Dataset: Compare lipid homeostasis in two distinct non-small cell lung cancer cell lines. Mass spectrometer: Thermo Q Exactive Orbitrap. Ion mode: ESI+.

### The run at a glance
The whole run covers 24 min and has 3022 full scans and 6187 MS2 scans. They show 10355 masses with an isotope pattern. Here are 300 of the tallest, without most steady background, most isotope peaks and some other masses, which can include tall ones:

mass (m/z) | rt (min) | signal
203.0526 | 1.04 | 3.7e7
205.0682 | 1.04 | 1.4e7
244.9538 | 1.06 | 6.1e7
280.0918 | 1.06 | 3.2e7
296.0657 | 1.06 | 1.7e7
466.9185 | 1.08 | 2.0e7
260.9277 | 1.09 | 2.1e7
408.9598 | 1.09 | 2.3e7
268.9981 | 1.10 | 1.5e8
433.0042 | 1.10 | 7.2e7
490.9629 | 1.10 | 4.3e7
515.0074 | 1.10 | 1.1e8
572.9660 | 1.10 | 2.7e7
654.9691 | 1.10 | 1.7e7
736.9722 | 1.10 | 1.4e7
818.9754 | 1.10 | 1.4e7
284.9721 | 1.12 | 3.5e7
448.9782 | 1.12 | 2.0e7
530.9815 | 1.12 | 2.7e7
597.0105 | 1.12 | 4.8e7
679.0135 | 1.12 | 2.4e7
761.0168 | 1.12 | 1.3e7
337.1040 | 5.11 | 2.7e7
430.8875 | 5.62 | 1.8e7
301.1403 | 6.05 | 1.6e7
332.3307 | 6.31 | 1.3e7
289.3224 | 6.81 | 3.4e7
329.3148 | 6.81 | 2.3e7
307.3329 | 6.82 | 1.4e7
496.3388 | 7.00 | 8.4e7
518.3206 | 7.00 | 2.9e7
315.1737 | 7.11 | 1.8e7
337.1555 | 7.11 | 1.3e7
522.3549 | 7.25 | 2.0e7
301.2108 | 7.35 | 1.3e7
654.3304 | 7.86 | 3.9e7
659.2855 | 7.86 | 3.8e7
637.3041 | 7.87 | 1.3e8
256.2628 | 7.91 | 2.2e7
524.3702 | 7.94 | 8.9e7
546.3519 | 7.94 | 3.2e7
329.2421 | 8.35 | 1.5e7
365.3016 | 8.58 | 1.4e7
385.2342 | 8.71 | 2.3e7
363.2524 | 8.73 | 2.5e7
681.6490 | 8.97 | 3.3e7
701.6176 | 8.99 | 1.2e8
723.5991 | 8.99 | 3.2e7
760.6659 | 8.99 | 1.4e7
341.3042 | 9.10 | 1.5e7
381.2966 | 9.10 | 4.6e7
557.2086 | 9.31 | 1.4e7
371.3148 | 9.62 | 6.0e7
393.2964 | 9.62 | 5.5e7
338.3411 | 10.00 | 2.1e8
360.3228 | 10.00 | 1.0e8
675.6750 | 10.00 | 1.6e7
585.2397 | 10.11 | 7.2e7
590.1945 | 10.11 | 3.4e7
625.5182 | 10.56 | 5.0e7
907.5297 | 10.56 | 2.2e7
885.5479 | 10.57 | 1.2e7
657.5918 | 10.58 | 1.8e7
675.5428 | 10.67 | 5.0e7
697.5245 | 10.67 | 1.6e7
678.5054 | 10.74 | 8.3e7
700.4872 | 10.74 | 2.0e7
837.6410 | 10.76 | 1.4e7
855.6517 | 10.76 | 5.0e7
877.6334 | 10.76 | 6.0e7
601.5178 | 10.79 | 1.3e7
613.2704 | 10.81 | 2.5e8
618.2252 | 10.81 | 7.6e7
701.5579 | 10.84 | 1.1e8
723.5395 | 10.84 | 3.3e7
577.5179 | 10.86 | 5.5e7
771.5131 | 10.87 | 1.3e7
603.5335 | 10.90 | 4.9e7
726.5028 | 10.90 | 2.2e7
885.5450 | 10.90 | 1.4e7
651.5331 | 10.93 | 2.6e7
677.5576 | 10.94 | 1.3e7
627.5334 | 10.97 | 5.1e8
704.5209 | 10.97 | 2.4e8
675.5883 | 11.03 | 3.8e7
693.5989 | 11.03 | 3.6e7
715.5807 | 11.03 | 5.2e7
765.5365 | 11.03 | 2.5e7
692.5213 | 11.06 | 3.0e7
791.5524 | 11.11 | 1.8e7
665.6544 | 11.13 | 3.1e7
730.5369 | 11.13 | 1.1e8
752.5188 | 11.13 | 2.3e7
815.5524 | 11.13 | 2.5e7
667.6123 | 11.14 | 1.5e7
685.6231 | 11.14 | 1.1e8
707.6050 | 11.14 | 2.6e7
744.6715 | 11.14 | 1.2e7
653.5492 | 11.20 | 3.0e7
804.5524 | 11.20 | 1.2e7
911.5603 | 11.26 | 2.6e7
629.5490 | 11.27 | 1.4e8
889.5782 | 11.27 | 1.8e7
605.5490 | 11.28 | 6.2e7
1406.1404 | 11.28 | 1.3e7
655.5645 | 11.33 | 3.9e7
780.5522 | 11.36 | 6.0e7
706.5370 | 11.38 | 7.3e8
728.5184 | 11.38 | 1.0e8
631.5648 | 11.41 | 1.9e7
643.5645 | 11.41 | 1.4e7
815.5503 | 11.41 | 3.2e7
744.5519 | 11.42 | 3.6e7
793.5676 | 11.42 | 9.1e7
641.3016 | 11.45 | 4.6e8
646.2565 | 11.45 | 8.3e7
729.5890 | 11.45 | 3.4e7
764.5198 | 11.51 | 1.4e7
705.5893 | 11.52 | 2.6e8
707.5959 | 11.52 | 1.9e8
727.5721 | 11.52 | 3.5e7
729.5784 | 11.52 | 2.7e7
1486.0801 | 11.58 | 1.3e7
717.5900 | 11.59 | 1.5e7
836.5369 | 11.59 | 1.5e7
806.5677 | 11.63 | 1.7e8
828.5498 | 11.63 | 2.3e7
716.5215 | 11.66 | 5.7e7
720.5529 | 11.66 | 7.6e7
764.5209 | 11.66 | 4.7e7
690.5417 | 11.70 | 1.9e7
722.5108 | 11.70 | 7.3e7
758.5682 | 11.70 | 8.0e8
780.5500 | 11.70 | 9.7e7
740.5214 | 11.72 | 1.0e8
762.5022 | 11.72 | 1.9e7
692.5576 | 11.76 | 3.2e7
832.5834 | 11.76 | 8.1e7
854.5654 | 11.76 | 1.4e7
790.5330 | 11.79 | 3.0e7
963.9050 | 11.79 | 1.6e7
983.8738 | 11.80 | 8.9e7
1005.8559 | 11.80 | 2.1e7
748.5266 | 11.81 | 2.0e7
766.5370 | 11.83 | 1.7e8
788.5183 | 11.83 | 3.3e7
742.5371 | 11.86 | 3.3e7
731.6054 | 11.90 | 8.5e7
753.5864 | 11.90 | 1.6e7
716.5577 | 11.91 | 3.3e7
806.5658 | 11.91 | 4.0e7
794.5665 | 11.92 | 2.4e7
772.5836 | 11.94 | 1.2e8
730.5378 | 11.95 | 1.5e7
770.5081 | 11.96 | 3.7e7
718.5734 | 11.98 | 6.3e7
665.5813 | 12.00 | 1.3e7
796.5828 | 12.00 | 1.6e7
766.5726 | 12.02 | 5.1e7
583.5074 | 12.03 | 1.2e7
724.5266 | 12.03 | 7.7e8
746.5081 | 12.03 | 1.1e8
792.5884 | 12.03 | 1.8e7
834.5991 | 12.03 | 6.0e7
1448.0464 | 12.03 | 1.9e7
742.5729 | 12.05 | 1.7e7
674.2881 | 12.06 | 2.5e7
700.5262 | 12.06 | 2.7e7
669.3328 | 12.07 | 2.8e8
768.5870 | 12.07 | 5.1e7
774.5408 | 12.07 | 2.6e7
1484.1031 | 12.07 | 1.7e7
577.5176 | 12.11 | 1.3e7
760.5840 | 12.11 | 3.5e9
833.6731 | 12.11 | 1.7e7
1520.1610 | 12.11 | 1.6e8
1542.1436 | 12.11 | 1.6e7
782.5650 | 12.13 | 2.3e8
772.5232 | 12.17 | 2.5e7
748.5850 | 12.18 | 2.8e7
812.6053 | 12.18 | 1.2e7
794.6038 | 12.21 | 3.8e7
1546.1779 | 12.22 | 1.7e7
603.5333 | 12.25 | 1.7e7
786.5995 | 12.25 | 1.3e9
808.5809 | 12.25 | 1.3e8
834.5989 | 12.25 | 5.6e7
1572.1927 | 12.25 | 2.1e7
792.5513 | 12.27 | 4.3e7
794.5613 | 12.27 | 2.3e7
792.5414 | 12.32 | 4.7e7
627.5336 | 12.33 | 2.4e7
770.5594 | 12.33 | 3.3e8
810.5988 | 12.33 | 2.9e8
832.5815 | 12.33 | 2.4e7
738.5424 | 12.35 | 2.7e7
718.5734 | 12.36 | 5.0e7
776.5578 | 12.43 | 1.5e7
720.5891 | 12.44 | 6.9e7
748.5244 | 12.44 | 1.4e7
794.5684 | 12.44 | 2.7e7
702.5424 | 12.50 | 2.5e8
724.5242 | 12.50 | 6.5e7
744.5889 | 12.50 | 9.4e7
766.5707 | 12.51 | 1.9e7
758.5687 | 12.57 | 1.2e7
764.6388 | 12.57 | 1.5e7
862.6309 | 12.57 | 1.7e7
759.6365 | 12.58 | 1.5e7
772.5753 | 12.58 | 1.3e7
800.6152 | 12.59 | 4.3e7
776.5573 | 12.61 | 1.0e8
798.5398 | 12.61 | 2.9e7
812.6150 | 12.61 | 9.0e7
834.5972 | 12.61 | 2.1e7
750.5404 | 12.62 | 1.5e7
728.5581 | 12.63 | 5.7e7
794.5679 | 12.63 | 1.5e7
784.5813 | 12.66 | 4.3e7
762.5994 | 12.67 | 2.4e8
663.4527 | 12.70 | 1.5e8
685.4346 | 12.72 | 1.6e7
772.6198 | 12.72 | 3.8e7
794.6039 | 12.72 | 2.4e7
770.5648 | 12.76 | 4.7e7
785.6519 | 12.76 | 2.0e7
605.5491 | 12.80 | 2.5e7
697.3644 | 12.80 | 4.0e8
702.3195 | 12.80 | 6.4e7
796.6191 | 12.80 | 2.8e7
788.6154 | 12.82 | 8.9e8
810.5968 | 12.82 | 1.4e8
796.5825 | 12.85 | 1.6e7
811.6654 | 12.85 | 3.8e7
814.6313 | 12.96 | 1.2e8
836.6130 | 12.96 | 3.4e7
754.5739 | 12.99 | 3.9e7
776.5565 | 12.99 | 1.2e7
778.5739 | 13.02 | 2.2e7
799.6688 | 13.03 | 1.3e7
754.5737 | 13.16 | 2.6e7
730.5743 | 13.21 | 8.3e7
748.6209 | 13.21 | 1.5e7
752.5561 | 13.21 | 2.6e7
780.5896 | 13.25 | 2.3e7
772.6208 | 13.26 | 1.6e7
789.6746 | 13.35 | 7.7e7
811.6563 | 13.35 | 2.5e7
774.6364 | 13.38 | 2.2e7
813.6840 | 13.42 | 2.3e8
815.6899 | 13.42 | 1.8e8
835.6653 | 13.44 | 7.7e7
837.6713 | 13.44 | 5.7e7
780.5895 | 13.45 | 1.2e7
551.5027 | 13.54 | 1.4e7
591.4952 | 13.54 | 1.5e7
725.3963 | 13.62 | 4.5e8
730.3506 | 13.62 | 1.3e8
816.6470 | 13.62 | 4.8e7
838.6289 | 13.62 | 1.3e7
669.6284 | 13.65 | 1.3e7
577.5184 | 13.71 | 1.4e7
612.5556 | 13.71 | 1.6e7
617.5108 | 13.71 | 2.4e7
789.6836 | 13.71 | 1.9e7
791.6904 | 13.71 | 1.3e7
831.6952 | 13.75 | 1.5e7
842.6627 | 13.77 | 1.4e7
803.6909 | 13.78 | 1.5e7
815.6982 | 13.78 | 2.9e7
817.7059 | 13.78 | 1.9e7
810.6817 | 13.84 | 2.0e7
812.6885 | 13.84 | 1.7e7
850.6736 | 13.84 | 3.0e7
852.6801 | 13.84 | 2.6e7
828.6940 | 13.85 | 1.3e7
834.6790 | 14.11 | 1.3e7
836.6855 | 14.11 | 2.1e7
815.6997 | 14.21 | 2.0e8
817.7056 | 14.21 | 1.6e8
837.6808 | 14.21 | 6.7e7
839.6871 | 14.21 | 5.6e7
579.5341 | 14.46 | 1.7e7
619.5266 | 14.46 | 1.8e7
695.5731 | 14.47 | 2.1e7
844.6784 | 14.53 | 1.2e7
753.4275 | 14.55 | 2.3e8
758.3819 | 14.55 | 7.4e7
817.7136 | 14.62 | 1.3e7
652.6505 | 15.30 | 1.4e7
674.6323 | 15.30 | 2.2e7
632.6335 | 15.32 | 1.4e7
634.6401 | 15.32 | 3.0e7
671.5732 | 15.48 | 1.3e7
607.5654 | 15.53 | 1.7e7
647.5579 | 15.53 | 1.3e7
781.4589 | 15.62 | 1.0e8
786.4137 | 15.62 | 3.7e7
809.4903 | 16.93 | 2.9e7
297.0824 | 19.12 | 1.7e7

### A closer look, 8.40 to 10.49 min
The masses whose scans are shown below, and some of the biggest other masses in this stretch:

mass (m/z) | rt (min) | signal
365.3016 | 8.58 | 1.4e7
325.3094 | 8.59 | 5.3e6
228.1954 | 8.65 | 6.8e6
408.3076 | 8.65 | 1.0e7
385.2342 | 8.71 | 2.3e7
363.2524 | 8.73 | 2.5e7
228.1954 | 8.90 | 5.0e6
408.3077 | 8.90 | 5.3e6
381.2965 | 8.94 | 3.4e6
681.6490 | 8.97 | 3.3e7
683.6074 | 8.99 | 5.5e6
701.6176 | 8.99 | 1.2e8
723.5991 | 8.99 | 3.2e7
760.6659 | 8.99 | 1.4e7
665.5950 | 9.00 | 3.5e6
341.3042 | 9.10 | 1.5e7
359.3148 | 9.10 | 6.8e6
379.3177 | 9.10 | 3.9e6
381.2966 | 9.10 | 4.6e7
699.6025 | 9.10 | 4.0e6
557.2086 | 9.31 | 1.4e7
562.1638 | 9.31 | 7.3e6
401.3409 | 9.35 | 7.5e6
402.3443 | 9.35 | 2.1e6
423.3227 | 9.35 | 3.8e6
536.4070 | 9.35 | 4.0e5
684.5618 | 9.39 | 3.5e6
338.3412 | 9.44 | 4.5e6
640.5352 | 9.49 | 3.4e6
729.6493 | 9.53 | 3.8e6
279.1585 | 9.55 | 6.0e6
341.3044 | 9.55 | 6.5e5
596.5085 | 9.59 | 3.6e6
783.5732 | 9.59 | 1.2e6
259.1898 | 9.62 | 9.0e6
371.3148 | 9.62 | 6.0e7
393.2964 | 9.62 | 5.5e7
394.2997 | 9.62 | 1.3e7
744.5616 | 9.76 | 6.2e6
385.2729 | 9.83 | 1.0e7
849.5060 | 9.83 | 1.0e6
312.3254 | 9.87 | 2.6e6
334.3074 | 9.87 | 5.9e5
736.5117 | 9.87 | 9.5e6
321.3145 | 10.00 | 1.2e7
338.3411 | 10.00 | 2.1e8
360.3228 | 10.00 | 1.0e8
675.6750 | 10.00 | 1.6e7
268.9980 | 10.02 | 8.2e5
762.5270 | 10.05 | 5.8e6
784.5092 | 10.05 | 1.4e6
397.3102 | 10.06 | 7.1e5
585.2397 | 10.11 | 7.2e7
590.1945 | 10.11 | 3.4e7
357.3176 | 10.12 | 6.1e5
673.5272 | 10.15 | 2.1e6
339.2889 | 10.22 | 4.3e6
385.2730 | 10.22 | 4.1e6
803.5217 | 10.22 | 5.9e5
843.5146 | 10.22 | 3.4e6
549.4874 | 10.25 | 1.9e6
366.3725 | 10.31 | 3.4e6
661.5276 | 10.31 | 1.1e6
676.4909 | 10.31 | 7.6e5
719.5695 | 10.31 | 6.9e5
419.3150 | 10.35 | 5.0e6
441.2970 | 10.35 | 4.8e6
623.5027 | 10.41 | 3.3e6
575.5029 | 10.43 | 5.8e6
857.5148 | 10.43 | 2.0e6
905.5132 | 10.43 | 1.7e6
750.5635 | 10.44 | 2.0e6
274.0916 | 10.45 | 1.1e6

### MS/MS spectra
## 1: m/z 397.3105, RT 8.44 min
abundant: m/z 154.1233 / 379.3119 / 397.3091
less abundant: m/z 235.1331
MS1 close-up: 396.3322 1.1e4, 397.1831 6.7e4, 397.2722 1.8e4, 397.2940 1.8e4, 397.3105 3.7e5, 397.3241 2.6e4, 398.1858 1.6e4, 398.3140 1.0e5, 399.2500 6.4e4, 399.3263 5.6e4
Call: Best ion formula, uncertain: C27H41O2+. This ion alone may not settle the call. Much of the strong signal is not assigned to this ion.

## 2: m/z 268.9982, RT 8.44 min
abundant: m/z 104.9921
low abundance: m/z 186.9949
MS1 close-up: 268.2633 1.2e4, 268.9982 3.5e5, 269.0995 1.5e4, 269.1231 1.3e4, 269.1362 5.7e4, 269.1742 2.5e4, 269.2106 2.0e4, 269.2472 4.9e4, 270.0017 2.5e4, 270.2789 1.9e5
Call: Reads as salt cluster ion (C6H9O6Na4+).

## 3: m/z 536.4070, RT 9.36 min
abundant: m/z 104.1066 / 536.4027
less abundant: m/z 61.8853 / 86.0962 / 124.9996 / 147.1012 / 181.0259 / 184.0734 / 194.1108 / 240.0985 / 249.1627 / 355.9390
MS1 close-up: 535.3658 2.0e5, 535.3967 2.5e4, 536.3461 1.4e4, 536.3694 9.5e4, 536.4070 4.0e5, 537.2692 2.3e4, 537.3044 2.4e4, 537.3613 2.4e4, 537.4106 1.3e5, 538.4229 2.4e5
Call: Formula candidates: C28H59NO6P+, score 0.86. Top candidate: [M+H]+ of C28H58NO6P. If C28H59NO6P+: fragment formulas: 249.1627 C19H21+, 240.0985 C8H19NO5P+, 184.0734 C5H15NO4P+, 181.0259 C5H10O5P+, 147.1012 C7H15O3+, 124.9996 C2H6O4P+, 104.1066 C5H14NO+, 86.0962 C5H12N+. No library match.

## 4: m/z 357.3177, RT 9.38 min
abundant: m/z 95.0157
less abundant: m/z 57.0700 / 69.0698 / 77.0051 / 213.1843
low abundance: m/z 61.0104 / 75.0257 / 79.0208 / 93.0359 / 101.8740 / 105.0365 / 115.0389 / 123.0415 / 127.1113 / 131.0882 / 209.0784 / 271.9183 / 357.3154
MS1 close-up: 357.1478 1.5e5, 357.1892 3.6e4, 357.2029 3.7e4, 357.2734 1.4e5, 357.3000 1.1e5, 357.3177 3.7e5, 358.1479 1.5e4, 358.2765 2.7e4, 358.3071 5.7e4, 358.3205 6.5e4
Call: Small ions: 127.1113 C8H15O+, 115.0389 C5H7O3+, 69.0698 C5H9+, 57.0700 C4H9+. No formula scored well. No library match. The spectrum may be mixed.

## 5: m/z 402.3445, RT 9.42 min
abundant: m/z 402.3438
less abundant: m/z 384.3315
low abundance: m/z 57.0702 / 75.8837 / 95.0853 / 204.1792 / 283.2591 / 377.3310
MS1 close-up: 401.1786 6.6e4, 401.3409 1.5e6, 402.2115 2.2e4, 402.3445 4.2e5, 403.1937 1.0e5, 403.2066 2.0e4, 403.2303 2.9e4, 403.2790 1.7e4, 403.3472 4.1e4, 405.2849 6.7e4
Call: Best ion formula, uncertain: C27H45O2+. The selected precursor is its M+1 isotope peak.

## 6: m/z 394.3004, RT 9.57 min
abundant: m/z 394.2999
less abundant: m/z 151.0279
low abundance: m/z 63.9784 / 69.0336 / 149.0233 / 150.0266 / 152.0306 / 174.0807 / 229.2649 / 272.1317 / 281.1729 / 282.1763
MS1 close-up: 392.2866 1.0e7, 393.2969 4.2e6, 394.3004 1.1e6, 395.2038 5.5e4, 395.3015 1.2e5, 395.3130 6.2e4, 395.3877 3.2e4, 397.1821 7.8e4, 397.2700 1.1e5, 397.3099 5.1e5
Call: The ion is C22H42NaO4+. The selected precursor is its M+1 isotope peak.

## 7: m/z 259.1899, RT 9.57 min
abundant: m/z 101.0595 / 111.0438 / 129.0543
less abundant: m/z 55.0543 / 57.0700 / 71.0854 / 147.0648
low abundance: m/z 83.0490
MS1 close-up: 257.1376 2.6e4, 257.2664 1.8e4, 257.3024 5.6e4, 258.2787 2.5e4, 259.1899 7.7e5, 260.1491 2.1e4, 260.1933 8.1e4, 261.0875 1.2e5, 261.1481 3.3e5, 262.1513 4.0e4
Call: [M+H]+ of C14H26O4; probably Mono(2-ethylhexyl) adipate, CCCCC(CC)COC(=O)CCCCC(=O)O or a near isomer. Likely class: Fatty Acyls.
Ranked candidates for C14H26O4 [M+H]+:
40% Mono(2-ethylhexyl) adipate, CCCCC(CC)COC(=O)CCCCC(=O)O
4% Diisobutyl adipate, CC(C)COC(=O)CCCCC(=O)OCC(C)C
56% other
Assigned peaks:
147.0648 C6H11O4+
129.0543 C6H9O3+
111.0438 C6H7O2+
101.0595 C5H9O2+
83.0490 C5H7O+
71.0854 C5H11+
57.0700 C4H9+
55.0543 C4H7+

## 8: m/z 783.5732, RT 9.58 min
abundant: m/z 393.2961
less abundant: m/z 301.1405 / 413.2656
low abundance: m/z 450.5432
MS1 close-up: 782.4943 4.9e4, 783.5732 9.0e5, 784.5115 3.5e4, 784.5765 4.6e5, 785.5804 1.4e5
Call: Likely formula C46H80O8 ([M+Na]+, ion C46H80NaO8+). This scan alone may not settle the call.
Assigned peaks:
413.2656 C24H38NaO4+
393.2961 C22H42NaO4+
301.1405 C16H22NaO4+

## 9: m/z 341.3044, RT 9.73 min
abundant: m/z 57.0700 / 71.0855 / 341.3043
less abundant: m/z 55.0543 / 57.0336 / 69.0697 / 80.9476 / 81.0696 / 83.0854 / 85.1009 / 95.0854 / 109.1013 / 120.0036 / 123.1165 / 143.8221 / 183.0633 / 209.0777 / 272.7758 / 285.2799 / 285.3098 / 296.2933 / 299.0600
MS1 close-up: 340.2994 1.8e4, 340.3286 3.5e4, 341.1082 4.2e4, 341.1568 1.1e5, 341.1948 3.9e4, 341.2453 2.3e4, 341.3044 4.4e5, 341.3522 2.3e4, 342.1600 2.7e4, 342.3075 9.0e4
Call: Probably MG 18:0, C21H42O4, as [M+H-H2O]+.
Assigned peaks:
341.3043 C21H41O3+ (precursor)
123.1165 C9H15+
109.1013 C8H13+
95.0854 C7H11+
85.1009 C6H13+
83.0854 C6H11+
81.0696 C6H9+
71.0855 C5H11+
69.0697 C5H9+
57.0700 C4H9+
57.0336 C3H5O+
55.0543 C4H7+

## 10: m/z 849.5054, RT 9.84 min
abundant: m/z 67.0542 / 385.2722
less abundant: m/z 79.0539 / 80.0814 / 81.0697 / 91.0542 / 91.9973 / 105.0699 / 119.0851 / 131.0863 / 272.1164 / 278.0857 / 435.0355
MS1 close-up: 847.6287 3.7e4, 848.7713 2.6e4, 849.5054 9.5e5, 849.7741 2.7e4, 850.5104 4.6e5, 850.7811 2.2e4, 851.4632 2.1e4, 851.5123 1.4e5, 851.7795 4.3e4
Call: Small ions: 119.0851 C9H11+, 105.0699 C8H9+, 91.0542 C7H7+, 81.0697 C6H9+, 79.0539 C6H7+, 67.0542 C5H7+. No formula scored well. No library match.

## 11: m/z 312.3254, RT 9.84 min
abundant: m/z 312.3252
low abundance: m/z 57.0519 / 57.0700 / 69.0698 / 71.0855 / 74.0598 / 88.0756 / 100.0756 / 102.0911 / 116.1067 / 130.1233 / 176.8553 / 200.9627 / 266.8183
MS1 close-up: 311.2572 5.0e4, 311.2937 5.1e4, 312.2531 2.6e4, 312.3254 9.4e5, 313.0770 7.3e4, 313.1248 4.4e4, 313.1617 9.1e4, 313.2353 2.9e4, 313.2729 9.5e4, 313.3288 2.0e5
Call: [M+H]+ of C20H41NO; a weak lead is Icosanamide, CCCCCCCCCCCCCCCCCCCC(N)=O or something close to it. Likely class: Fatty Acyls.
Ranked candidates for C20H41NO [M+H]+:
35% Icosanamide, CCCCCCCCCCCCCCCCCCCC(N)=O
65% other
Assigned peaks:
312.3252 C20H42NO+ (precursor)
130.1233 C7H16NO+
116.1067 C6H14NO+
102.0911 C5H12NO+
100.0756 C5H10NO+
88.0756 C4H10NO+
74.0598 C3H8NO+
71.0855 C5H11+
69.0698 C5H9+
57.0700 C4H9+

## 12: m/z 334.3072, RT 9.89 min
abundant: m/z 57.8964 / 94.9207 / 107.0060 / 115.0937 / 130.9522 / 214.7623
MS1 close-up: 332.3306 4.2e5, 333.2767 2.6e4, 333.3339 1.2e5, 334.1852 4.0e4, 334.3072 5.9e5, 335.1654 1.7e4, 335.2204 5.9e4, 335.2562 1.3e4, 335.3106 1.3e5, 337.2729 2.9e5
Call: Comes out with scan 11, and the two masses fit one molecule, C20H41NO, as [M+H]+ there and [M+Na]+ here. That would make the ion C20H41NNaO+.

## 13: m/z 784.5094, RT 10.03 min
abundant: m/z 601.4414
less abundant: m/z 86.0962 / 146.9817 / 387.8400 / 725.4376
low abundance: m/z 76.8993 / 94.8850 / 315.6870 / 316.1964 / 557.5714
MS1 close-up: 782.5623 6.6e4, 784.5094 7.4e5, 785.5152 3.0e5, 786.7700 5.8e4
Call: Probably PC 32:2;O2, C40H76NO10P, as [M+Na]+.
Assigned peaks:
725.4376 C37H67NaO10P+
146.9817 C2H5NaO4P+
86.0962 C5H12N+

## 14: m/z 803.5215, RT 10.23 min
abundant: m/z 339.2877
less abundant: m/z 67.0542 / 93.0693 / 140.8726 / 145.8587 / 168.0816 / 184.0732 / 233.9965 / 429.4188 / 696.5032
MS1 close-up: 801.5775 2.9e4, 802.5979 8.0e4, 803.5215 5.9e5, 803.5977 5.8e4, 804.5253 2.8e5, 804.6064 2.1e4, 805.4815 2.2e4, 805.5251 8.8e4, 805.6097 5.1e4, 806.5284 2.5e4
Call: Small ions: 93.0693 C7H9+, 67.0542 C5H7+. No formula scored well. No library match.

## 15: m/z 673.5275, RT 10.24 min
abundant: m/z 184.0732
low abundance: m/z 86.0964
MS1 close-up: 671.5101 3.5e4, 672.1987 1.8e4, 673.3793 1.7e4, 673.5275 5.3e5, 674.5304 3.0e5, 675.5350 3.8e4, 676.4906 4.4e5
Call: sphingomyelin; SM 32:2;O2; C37H73N2O6P; [M+H]+.
Assigned peaks:
184.0732 C5H15NO4P+
86.0964 C5H12N+

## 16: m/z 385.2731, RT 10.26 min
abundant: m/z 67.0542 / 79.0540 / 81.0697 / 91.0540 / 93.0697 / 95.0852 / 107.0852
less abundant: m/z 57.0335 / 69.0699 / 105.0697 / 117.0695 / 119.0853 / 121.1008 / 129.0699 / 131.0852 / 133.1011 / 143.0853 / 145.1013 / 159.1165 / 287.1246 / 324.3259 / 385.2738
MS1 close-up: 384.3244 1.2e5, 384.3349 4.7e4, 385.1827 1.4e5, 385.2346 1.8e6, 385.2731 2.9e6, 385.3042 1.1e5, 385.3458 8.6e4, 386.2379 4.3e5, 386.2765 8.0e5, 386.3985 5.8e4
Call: The ion is C25H37O3+. May be an in-source fragment.
Assigned peaks:
385.2738 C25H37O3+ (precursor)
159.1165 C12H15+
145.1013 C11H13+
143.0853 C11H11+
133.1011 C10H13+
131.0852 C10H11+
129.0699 C10H9+
121.1008 C9H13+
119.0853 C9H11+
117.0695 C9H9+
107.0852 C8H11+
105.0697 C8H9+
95.0852 C7H11+
93.0697 C7H9+
91.0540 C7H7+
81.0697 C6H9+
79.0540 C6H7+
69.0699 C5H9+
67.0542 C5H7+
57.0335 C3H5O+

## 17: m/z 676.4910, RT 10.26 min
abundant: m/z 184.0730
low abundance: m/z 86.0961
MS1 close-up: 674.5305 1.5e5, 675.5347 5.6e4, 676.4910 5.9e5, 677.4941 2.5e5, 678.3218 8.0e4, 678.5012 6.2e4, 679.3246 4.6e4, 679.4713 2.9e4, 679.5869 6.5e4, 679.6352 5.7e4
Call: phosphatidylcholine; PC 28:1; C36H70NO8P; [M+H]+.
Assigned peaks:
184.0730 C5H15NO4P+
86.0961 C5H12N+

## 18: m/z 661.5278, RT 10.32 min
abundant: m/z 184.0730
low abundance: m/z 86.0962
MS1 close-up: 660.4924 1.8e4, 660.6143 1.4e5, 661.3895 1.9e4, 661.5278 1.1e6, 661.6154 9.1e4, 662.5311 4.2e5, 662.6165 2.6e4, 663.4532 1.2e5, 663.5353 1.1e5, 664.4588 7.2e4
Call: Level 3: SM 31:1;O2 | C36H73N2O6P | [M+H]+.
Assigned peaks:
184.0730 C5H15NO4P+
86.0962 C5H12N+

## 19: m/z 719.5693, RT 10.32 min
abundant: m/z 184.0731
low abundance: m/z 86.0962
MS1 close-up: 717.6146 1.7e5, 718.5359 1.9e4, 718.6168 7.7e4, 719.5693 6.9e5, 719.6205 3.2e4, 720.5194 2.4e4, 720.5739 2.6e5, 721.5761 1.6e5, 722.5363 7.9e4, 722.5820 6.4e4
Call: Likely formula C39H79N2O7P ([M+H]+, ion C39H80N2O7P+).
Assigned peaks:
184.0731 C5H15NO4P+
86.0962 C5H12N+

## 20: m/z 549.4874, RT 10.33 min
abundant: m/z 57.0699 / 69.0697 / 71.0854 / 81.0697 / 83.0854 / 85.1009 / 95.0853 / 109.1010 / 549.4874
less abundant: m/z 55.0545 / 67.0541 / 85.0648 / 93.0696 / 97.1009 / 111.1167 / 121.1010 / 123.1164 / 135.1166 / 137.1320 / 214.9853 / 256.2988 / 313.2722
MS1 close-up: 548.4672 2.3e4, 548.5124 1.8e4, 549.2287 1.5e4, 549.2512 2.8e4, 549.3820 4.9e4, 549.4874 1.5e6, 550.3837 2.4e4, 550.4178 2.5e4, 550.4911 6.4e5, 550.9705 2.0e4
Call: The ion is C35H65O4+. Likely class: Glycerolipids.
Assigned peaks:
549.4874 C35H65O4+ (precursor)
313.2722 C19H37O3+
137.1320 C10H17+
135.1166 C10H15+
123.1164 C9H15+
121.1010 C9H13+
111.1167 C8H15+
109.1010 C8H13+
97.1009 C7H13+
95.0853 C7H11+
93.0696 C7H9+
85.1009 C6H13+
85.0648 C5H9O+
83.0854 C6H11+
81.0697 C6H9+
71.0854 C5H11+
69.0697 C5H9+
67.0541 C5H7+
57.0699 C4H9+
55.0545 C4H7+

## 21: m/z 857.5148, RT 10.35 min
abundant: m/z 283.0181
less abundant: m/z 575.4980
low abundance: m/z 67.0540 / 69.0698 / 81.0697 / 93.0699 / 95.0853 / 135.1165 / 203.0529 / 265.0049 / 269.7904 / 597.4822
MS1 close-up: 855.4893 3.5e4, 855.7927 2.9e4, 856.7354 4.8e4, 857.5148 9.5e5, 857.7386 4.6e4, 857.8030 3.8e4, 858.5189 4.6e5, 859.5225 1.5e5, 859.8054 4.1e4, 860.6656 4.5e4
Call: Likely formula C43H79O13P ([M+Na]+, ion C43H79NaO13P+). Likely class: Glycerophospholipids.
Assigned peaks:
575.4980 C35H68NaO4+
283.0181 C6H13NaO9P+
203.0529 C6H12NaO6+
135.1165 C10H15+
95.0853 C7H11+
93.0699 C7H9+
81.0697 C6H9+
69.0698 C5H9+
67.0540 C5H7+

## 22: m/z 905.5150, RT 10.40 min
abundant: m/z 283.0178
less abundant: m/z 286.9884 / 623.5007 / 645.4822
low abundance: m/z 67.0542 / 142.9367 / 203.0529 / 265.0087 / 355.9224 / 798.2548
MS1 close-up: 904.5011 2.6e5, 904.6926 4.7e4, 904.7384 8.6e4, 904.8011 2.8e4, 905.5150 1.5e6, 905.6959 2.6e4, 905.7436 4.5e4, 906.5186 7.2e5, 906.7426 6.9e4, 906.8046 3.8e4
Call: [M+Na]+ of PI 38:6, C47H79O13P.
Assigned peaks:
283.0178 C6H13NaO9P+
265.0087 C6H11NaO8P+
203.0529 C6H12NaO6+
67.0542 C5H7+

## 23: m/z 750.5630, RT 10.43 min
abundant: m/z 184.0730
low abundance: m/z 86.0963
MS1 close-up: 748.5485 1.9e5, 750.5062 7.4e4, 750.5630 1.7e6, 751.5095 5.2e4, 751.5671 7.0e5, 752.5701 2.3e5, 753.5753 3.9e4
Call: The ion is C40H81NO9P+.
Assigned peaks:
184.0730 C5H15NO4P+
86.0963 C5H12N+

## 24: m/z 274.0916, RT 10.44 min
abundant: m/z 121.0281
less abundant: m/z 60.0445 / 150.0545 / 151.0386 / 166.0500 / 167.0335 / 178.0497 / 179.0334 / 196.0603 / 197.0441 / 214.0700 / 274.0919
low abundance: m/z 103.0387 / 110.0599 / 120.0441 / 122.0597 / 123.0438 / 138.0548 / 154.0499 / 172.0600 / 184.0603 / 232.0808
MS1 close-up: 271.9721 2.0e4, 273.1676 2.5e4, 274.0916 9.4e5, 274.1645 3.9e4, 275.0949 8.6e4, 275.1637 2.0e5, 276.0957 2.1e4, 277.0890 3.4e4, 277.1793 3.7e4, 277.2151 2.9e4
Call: Likely formula C11H19NO9 ([M+H-2H2O]+, ion C11H16NO7+). Likely class: Organooxygen compounds.
Assigned peaks:
274.0919 C11H16NO7+ (precursor)
232.0808 C9H14NO6+
214.0700 C9H12NO5+
197.0441 C9H9O5+
196.0603 C9H10NO4+
184.0603 C8H10NO4+
179.0334 C9H7O4+
178.0497 C9H8NO3+
172.0600 C7H10NO4+
167.0335 C8H7O4+
166.0500 C8H8NO3+
154.0499 C7H8NO3+
151.0386 C8H7O3+
150.0545 C8H8NO2+
138.0548 C7H8NO2+
123.0438 C7H7O2+
122.0597 C7H8NO+
121.0281 C7H5O2+
120.0441 C7H6NO+
110.0599 C6H8NO+
103.0387 C4H7O3+
60.0445 C2H6NO+

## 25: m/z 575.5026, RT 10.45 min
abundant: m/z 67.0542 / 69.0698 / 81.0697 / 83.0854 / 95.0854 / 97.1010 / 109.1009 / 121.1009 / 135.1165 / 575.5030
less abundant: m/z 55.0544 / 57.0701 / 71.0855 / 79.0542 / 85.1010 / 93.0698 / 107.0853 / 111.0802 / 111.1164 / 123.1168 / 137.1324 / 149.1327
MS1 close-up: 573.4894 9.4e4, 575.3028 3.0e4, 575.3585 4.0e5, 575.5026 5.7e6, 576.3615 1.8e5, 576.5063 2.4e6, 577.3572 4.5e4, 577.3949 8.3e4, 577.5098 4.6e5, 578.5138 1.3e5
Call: Likely formula C37H68O5 ([M+H-H2O]+, ion C37H67O4+). Likely class: Glycerolipids.
Assigned peaks:
575.5030 C37H67O4+ (precursor)
149.1327 C11H17+
137.1324 C10H17+
135.1165 C10H15+
123.1168 C9H15+
121.1009 C9H13+
111.1164 C8H15+
111.0802 C7H11O+
109.1009 C8H13+
107.0853 C8H11+
97.1010 C7H13+
95.0854 C7H11+
93.0698 C7H9+
85.1010 C6H13+
83.0854 C6H11+
81.0697 C6H9+
79.0542 C6H7+
71.0855 C5H11+
69.0698 C5H9+
67.0542 C5H7+
57.0701 C4H9+
55.0544 C4H7+

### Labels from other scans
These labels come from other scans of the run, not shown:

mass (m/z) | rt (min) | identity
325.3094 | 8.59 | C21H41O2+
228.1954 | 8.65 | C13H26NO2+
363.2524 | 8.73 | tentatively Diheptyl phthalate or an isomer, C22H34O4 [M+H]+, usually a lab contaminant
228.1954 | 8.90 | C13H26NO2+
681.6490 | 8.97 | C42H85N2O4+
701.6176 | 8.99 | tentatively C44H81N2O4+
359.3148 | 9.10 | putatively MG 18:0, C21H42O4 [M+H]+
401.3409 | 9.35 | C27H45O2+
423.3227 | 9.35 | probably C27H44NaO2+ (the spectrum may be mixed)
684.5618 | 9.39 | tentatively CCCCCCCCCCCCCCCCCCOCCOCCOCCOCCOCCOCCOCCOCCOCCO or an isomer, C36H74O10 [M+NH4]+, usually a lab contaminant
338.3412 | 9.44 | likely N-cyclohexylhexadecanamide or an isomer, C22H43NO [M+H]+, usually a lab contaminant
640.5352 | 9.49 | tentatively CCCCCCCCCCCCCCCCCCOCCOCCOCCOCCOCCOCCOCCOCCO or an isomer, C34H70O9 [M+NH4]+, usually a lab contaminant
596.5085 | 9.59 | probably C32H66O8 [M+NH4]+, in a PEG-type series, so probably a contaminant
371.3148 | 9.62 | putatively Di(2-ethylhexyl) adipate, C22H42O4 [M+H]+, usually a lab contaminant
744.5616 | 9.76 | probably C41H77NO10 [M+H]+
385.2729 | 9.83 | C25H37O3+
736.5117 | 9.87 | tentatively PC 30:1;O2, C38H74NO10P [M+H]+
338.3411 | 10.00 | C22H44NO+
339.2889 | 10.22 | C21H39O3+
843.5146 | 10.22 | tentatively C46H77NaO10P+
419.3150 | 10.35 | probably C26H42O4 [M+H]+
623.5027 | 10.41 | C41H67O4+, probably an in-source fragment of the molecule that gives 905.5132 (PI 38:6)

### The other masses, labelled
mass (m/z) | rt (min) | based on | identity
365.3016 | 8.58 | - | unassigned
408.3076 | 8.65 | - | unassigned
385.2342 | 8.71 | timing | probably [M+Na]+ of the molecule that gives 363.2524 (tentatively Diheptyl phthalate or an isomer), usually a lab contaminant
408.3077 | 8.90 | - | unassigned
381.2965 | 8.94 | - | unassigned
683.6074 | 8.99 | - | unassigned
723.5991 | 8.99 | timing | probably [M+Na]+ of the molecule that gives 701.6176 (tentatively C44H80N2O4)
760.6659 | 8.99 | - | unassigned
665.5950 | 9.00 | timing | probably [M+H-2H2O]+ of the molecule that gives 701.6176 (tentatively C44H80N2O4)
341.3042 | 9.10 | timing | probably [M+H-H2O]+ of the molecule that gives 359.3148 (putatively MG 18:0)
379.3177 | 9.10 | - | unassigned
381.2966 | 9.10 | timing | probably [M+Na]+ of the molecule that gives 359.3148 (putatively MG 18:0)
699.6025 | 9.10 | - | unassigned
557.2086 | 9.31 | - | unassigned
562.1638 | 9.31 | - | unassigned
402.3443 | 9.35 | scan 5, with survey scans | probably an isotope peak of 401.3409
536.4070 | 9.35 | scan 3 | unassigned
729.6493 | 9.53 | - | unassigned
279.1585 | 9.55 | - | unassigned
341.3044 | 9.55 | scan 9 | likely MG 18:0, C21H42O4 [M+H-H2O]+
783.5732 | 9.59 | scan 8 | probably C46H80O8 [M+Na]+
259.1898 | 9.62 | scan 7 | likely Mono(2-ethylhexyl) adipate or an isomer, C14H26O4 [M+H]+, usually a lab contaminant
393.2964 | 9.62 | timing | probably [M+Na]+ of the molecule that gives 371.3148 (putatively Di(2-ethylhexyl) adipate), usually a lab contaminant
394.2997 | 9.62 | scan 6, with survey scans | probably an isotope peak of 393.2964
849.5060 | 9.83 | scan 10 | unassigned
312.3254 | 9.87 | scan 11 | tentatively Icosanamide or an isomer, C20H41NO [M+H]+
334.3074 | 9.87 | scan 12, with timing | probably [M+Na]+ of the molecule that gives 312.3254 (tentatively Icosanamide or an isomer)
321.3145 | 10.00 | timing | probably [M+H-NH3]+ of the molecule that gives 338.3411 (C22H43NO)
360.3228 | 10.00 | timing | probably [M+Na]+ of the molecule that gives 338.3411 (C22H43NO)
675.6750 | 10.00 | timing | probably [2M+H]+ of the molecule that gives 338.3411 (C22H43NO)
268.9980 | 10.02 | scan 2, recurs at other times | probably a salt cluster ion (perhaps background, or a peak's tail)
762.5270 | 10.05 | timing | probably [M+H]+ of the molecule that gives 784.5092 (likely PC 32:2;O2)
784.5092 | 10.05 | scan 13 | likely PC 32:2;O2, C40H76NO10P [M+Na]+
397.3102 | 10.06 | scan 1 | tentatively C27H41O2+ (the spectrum may be mixed)
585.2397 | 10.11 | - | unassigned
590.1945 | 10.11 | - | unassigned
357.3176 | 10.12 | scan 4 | unassigned
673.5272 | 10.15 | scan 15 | SM 32:2;O2, C37H73N2O6P [M+H]+
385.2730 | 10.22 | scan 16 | C25H37O3+
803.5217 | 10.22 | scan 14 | unassigned
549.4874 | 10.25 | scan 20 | C35H65O4+
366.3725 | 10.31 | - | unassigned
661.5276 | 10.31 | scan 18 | SM 31:1;O2, C36H73N2O6P [M+H]+
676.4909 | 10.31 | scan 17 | PC 28:1, C36H70NO8P [M+H]+
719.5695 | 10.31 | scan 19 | probably C39H79N2O7P [M+H]+
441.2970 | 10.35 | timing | probably [M+Na]+ of the molecule that gives 419.3150 (C26H42O4)
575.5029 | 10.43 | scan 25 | probably C37H68O5 [M+H-H2O]+
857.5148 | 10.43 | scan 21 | probably C43H79O13P [M+Na]+
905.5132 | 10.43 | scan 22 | PI 38:6, C47H79O13P [M+Na]+
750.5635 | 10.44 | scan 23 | C40H81NO9P+
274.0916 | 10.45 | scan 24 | probably C11H19NO9 [M+H-2H2O]+

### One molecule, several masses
- At 8.73 min, 2 masses probably come from one molecule, tentatively Diheptyl phthalate or an isomer (C22H34O4), usually a lab contaminant: 363.2524 [M+H]+ and 385.2342 [M+Na]+.
- At 8.99 min, 3 masses probably come from one molecule, C44H80N2O4: 701.6176 [M+H]+, 723.5991 [M+Na]+ and 665.5950 [M+H-2H2O]+.
- At 9.10 min, 3 masses probably come from one molecule, putatively MG 18:0 (C21H42O4): 359.3148 [M+H]+, 381.2966 [M+Na]+ and 341.3042 [M+H-H2O]+.
- At 9.62 min, 2 masses probably come from one molecule, putatively Di(2-ethylhexyl) adipate (C22H42O4), usually a lab contaminant: 371.3148 [M+H]+ and 393.2964 [M+Na]+.
- At 9.87 min, 2 masses probably come from one molecule, tentatively Icosanamide or an isomer (C20H41NO): 312.3254 [M+H]+ and 334.3074 [M+Na]+.
- At 10.00 min, 4 masses probably come from one molecule, C22H43NO: 338.3411 [M+H]+, 360.3228 [M+Na]+, 675.6750 [2M+H]+ and 321.3145 [M+H-NH3]+.
- At 10.05 min, 2 masses probably come from one molecule, likely PC 32:2;O2 (C40H76NO10P): 784.5092 [M+Na]+ and 762.5270 [M+H]+.
- At 10.35 min, 2 masses probably come from one molecule, C26H42O4: 419.3150 [M+H]+ and 441.2970 [M+Na]+.
- At 10.43 min, 2 masses probably come from one molecule, PI 38:6 (C47H79O13P): 905.5132 [M+Na]+ and 623.5027 fragment.